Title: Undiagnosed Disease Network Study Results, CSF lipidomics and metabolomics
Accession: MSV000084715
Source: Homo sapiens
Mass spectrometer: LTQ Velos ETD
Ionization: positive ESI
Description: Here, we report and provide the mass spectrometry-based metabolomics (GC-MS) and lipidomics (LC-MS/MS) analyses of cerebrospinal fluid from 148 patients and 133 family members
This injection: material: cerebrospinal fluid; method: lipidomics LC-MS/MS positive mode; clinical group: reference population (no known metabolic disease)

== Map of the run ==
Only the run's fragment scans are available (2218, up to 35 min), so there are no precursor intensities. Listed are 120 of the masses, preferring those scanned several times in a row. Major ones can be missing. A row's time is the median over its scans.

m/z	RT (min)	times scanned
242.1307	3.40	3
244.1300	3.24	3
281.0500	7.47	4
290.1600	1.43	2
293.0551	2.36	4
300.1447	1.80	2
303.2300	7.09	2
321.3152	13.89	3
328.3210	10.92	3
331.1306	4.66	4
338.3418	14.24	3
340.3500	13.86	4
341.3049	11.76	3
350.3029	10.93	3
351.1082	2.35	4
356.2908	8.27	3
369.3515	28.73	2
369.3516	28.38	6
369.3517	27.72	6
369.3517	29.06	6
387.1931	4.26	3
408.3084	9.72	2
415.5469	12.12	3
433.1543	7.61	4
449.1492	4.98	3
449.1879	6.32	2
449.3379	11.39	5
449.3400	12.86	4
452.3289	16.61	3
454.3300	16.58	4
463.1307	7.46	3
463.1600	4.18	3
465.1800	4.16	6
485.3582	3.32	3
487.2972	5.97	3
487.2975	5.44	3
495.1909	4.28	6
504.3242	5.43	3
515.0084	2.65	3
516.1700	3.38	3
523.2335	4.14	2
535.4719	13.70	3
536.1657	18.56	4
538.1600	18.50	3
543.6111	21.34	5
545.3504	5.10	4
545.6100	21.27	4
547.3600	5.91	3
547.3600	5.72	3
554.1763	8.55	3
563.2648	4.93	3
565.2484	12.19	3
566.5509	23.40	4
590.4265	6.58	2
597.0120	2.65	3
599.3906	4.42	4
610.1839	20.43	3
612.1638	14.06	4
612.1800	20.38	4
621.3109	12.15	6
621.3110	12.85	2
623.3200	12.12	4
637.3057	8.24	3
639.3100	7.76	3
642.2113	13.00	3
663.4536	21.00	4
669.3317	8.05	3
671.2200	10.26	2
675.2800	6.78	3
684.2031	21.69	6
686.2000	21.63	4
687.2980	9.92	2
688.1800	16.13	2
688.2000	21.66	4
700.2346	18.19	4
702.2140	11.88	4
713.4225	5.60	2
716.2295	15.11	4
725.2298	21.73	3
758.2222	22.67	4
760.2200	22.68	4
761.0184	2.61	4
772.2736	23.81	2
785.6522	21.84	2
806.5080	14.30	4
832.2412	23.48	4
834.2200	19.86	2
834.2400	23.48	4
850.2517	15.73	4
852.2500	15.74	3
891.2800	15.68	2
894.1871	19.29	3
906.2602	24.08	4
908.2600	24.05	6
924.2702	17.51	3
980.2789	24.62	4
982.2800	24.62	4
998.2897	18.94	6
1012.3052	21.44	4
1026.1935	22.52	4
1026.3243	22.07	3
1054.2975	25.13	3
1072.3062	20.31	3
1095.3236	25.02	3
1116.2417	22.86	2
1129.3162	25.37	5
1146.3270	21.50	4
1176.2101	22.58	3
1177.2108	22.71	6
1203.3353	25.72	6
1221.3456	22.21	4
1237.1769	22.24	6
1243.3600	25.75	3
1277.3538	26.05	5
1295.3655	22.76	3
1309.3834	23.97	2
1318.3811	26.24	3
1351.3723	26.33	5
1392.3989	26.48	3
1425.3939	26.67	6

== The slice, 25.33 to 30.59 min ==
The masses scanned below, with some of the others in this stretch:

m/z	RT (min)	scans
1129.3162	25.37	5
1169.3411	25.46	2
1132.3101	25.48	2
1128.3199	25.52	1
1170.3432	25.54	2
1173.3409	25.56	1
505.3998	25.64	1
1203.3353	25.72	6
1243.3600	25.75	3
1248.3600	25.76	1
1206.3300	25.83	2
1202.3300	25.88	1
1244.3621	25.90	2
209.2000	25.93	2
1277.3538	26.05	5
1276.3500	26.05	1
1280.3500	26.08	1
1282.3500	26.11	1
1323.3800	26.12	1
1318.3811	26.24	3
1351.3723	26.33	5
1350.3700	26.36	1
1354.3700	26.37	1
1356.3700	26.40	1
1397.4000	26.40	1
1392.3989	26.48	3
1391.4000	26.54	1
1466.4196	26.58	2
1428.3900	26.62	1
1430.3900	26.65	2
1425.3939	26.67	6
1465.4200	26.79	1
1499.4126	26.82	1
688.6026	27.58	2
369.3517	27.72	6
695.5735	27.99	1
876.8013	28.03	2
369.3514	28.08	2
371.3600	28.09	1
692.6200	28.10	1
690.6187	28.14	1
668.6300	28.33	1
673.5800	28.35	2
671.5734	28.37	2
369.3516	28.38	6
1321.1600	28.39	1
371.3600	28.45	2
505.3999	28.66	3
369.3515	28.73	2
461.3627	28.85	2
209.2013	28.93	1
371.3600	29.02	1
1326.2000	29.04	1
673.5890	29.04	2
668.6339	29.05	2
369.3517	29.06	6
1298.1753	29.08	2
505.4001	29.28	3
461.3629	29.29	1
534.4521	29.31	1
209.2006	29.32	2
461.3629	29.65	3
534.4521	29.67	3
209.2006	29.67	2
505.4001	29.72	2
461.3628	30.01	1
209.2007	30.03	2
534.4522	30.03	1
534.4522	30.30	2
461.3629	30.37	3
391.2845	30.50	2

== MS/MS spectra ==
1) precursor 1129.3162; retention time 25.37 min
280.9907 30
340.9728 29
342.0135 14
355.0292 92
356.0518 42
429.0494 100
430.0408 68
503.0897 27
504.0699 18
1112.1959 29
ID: Likely siloxane background ion. A better scan would help confirm this.

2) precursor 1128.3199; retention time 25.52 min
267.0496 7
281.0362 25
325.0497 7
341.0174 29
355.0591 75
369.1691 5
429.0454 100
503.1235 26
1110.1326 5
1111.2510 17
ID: Likely siloxane background ion. A better scan would help confirm this.

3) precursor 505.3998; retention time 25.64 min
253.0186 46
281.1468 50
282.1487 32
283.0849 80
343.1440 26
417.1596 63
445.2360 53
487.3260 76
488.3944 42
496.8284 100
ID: Ion formula probably C30H53N2O4+. A better scan would help confirm this. Much of the strong signal is not assigned to this ion.

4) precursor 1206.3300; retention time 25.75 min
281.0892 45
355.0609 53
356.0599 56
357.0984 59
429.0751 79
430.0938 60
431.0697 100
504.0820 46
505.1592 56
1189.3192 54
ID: Likely siloxane background ion. A better scan would help confirm this.

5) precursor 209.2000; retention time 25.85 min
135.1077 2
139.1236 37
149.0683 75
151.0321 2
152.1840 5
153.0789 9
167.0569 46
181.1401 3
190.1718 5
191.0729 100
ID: Ion formula C13H25N2+; adduct and structure open. A better scan would help confirm this. Much of the strong signal is not assigned to this ion.

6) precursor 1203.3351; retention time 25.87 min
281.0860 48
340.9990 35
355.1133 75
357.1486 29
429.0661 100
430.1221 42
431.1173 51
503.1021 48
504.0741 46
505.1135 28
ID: Likely siloxane background ion. A better scan would help confirm this.

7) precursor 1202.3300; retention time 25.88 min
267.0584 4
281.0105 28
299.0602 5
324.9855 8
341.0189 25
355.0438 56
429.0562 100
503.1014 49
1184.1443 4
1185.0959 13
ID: Likely siloxane background ion. A better scan would help confirm this.

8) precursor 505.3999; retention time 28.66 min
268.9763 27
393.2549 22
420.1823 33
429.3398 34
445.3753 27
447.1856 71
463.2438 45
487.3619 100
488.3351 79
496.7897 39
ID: Ion formula probably C30H53N2O4+. A better scan would help confirm this.

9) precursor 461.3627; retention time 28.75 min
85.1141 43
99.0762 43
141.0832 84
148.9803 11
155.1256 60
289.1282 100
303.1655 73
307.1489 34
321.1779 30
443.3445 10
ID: Ion formula probably C29H49O4+. Another ion of the same compound would help confirm this. Much of the strong signal is not assigned to this ion.

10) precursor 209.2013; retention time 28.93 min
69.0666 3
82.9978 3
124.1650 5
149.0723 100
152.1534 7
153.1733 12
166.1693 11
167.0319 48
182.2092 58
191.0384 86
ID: Ion formula C13H25N2+; adduct and structure open. A better scan would help confirm this. Much of the strong signal is not assigned to this ion.

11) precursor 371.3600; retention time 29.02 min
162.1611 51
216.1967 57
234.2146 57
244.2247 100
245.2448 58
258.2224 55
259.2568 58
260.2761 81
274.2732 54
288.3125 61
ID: By mass alone: 162.1611 C7H20N3O+.

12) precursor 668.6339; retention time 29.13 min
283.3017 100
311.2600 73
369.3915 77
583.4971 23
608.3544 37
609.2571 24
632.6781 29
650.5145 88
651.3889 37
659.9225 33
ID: Ion formula probably C45H82NO2+. A better scan would help confirm this.

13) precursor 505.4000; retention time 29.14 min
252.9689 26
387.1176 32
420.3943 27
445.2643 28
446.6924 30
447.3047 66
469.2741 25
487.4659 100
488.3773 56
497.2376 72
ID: Mass differences fit NH3 to 488.3773.

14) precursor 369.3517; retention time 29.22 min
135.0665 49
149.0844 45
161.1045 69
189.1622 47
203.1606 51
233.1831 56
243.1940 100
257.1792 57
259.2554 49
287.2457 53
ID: Ion formula probably C27H45+. A better scan would help confirm this. Much of the strong signal is not assigned to this ion.

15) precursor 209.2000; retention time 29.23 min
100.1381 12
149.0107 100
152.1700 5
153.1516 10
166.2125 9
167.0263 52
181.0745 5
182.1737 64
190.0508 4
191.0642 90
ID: Ion formula probably C13H25N2+. A better scan would help confirm this. Much of the strong signal is not assigned to this ion.

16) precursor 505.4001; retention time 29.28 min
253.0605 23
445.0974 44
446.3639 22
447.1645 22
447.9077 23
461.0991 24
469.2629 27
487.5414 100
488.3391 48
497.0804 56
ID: Ion formula probably C30H53N2O4+. A better scan would help confirm this. Much of the strong signal is not assigned to this ion.

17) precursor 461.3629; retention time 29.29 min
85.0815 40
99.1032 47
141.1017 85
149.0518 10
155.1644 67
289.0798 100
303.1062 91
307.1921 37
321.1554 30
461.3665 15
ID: Ion formula probably C29H49O4+. Another ion of the same compound would help confirm this. Much of the strong signal is not assigned to this ion.

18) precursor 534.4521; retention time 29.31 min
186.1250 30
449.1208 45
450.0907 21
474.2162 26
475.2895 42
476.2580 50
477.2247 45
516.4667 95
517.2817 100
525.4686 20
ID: Ion formula probably C33H60NO4+. A better scan would help confirm this.

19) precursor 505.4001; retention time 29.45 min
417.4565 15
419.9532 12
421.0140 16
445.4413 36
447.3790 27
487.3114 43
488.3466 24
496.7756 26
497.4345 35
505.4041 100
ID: Ion formula probably C30H53N2O4+. A better scan would help confirm this. Much of the strong signal is not assigned to this ion.

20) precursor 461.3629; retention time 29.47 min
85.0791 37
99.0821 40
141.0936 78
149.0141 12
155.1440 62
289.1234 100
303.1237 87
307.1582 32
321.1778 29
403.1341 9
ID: Ion formula probably C29H49O4+. A better scan would help confirm this. Much of the strong signal is not assigned to this ion.

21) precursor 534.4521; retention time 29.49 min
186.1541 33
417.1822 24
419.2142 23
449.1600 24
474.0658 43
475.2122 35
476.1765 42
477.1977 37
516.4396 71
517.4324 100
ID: Ion formula probably C33H60NO4+.

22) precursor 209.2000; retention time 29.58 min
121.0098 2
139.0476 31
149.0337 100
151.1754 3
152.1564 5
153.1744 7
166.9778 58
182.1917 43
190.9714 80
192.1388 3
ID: Ion formula C13H25N2+; adduct and structure open. A better scan would help confirm this. Much of the strong signal is not assigned to this ion.

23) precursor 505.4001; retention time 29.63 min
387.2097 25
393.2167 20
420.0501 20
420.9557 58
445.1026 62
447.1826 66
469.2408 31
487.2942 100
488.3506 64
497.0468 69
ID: Ion formula probably C30H53N2O4+. A better scan would help confirm this. Much of the strong signal is not assigned to this ion.

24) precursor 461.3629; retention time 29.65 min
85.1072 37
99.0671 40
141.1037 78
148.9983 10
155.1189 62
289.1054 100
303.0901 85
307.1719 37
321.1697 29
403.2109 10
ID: Ion formula probably C29H49O4+. A better scan would help confirm this. Much of the strong signal is not assigned to this ion.

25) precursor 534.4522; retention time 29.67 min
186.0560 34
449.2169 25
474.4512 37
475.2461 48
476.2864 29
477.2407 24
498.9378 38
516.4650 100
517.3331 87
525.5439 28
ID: Ion formula probably C33H60NO4+. A better scan would help confirm this.

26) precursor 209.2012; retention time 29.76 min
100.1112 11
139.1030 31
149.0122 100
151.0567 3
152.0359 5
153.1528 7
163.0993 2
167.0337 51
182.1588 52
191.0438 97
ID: Ion formula C13H25N2+; adduct and structure open. A better scan would help confirm this. Much of the strong signal is not assigned to this ion.

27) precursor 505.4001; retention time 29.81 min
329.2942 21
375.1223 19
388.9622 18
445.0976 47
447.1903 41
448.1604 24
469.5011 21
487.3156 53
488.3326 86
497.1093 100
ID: Ion formula probably C30H53N2O4+. A better scan would help confirm this. Much of the strong signal is not assigned to this ion.

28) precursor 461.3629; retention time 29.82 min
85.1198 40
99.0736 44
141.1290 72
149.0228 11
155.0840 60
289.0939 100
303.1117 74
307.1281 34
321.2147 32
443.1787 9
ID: Ion formula probably C29H49O4+. Another ion of the same compound would help confirm this. Much of the strong signal is not assigned to this ion.

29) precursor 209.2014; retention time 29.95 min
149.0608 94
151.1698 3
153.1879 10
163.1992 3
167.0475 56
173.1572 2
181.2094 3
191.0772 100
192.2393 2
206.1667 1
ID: Likely siloxane background ion. A better scan would help confirm this.

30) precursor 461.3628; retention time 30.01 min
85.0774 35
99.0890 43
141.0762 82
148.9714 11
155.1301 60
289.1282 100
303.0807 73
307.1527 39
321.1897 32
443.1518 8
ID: Ion formula probably C29H49O4+. Another ion of the same compound would help confirm this. Much of the strong signal is not assigned to this ion.

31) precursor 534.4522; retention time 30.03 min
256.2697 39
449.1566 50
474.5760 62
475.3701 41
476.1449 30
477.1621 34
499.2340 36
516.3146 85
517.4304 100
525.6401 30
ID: Ion formula probably C33H60NO4+. A better scan would help confirm this.

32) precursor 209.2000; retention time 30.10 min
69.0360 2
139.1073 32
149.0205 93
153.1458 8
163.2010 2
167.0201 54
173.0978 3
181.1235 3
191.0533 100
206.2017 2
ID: Likely siloxane background ion. A better scan would help confirm this.

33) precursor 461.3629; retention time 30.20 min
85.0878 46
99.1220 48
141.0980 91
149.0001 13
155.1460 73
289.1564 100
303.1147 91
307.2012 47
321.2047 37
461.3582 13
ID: Ion formula probably C29H49O4+. Another ion of the same compound would help confirm this. Much of the strong signal is not assigned to this ion.

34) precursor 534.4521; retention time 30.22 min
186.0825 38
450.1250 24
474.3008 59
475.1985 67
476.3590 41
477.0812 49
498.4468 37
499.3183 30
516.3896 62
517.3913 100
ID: Ion formula probably C33H60NO4+. A better scan would help confirm this. Much of the strong signal is not assigned to this ion.

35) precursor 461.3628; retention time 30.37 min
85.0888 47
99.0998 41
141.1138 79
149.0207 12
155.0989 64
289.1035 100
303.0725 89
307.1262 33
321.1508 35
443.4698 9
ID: Ion formula probably C29H49O4+. Another ion of the same compound would help confirm this. Much of the strong signal is not assigned to this ion.

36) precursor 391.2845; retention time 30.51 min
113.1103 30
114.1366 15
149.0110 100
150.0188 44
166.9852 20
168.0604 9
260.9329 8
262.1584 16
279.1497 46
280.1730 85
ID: Ion formula probably C24H39O4+. A better scan would help confirm this. Much of the strong signal is not assigned to this ion.

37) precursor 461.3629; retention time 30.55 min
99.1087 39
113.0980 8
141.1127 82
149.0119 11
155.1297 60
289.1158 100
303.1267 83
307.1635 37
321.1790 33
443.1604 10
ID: Ion formula probably C29H49O4+. Another ion of the same compound would help confirm this. Much of the strong signal is not assigned to this ion.

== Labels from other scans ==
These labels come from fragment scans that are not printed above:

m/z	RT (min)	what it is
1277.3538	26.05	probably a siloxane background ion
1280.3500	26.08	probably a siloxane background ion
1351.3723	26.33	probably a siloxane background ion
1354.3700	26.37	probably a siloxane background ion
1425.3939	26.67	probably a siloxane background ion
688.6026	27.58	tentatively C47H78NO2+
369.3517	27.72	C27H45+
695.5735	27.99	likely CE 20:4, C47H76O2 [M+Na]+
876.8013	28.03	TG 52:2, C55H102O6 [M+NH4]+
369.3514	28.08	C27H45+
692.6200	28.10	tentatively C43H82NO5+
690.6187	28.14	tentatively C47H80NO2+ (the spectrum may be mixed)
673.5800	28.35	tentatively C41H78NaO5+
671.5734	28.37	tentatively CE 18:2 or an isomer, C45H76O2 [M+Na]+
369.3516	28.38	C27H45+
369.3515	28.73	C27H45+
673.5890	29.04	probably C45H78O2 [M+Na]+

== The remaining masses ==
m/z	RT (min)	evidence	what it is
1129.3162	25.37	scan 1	probably a siloxane background ion
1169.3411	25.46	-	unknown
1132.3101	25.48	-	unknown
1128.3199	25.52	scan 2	probably a siloxane background ion
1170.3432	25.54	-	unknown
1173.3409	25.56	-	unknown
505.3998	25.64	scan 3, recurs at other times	tentatively C30H53N2O4+ (the spectrum may be mixed) (perhaps background, or a peak's tail)
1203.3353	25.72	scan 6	probably a siloxane background ion
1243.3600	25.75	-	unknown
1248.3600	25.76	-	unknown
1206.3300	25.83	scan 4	probably a siloxane background ion
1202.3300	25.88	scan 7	probably a siloxane background ion
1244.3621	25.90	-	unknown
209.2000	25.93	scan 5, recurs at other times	probably C13H25N2+ (the spectrum may be mixed) (perhaps background, or a peak's tail)
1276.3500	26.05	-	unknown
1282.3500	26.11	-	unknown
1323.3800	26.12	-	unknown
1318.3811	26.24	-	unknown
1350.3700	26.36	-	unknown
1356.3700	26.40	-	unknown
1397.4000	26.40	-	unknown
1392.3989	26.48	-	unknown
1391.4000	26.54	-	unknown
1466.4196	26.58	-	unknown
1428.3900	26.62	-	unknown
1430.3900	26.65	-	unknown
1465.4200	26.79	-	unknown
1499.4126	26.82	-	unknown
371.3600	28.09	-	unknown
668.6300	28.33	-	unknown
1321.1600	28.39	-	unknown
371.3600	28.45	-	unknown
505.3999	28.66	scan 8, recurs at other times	tentatively C30H53N2O4+ (perhaps background, or a peak's tail)
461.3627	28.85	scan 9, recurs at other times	tentatively C29H49O4+ (the spectrum may be mixed) (perhaps background, or a peak's tail)
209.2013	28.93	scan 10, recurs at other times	probably C13H25N2+ (the spectrum may be mixed) (perhaps background, or a peak's tail)
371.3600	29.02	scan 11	unknown
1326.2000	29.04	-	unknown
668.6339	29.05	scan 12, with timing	probably [M+NH4]+ of the molecule that gives 673.5890 (C45H78O2)
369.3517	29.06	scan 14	tentatively C27H45+ (the spectrum may be mixed)
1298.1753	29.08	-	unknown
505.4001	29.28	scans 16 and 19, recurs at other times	tentatively C30H53N2O4+ (the spectrum may be mixed) (perhaps background, or a peak's tail)
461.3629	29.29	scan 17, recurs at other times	tentatively C29H49O4+ (the spectrum may be mixed) (perhaps background, or a peak's tail)
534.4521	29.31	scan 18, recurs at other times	tentatively C33H60NO4+ (perhaps background, or a peak's tail)
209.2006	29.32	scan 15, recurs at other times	tentatively C13H25N2+ (the spectrum may be mixed) (perhaps background, or a peak's tail)
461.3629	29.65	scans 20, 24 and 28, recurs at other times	tentatively C29H49O4+ (the spectrum may be mixed) (perhaps background, or a peak's tail)
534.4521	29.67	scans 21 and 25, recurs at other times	tentatively C33H60NO4+ (perhaps background, or a peak's tail)
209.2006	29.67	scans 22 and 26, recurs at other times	probably C13H25N2+ (the spectrum may be mixed) (perhaps background, or a peak's tail)
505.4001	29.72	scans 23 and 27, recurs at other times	tentatively C30H53N2O4+ (the spectrum may be mixed) (perhaps background, or a peak's tail)
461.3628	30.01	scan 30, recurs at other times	tentatively C29H49O4+ (the spectrum may be mixed) (perhaps background, or a peak's tail)
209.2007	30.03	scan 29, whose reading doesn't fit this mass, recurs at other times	unknown (perhaps background, or a peak's tail)
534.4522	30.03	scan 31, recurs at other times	tentatively C33H60NO4+ (perhaps background, or a peak's tail)
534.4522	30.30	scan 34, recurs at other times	tentatively C33H60NO4+ (the spectrum may be mixed) (perhaps background, or a peak's tail)
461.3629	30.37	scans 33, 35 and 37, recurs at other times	tentatively C29H49O4+ (the spectrum may be mixed) (perhaps background, or a peak's tail)
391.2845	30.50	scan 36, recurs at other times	tentatively C24H39O4+ (the spectrum may be mixed) (perhaps background, or a peak's tail)

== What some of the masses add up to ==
- At 29.04 min, 2 masses probably come from one molecule, C45H78O2: 673.5890 [M+Na]+ and 668.6339 [M+NH4]+.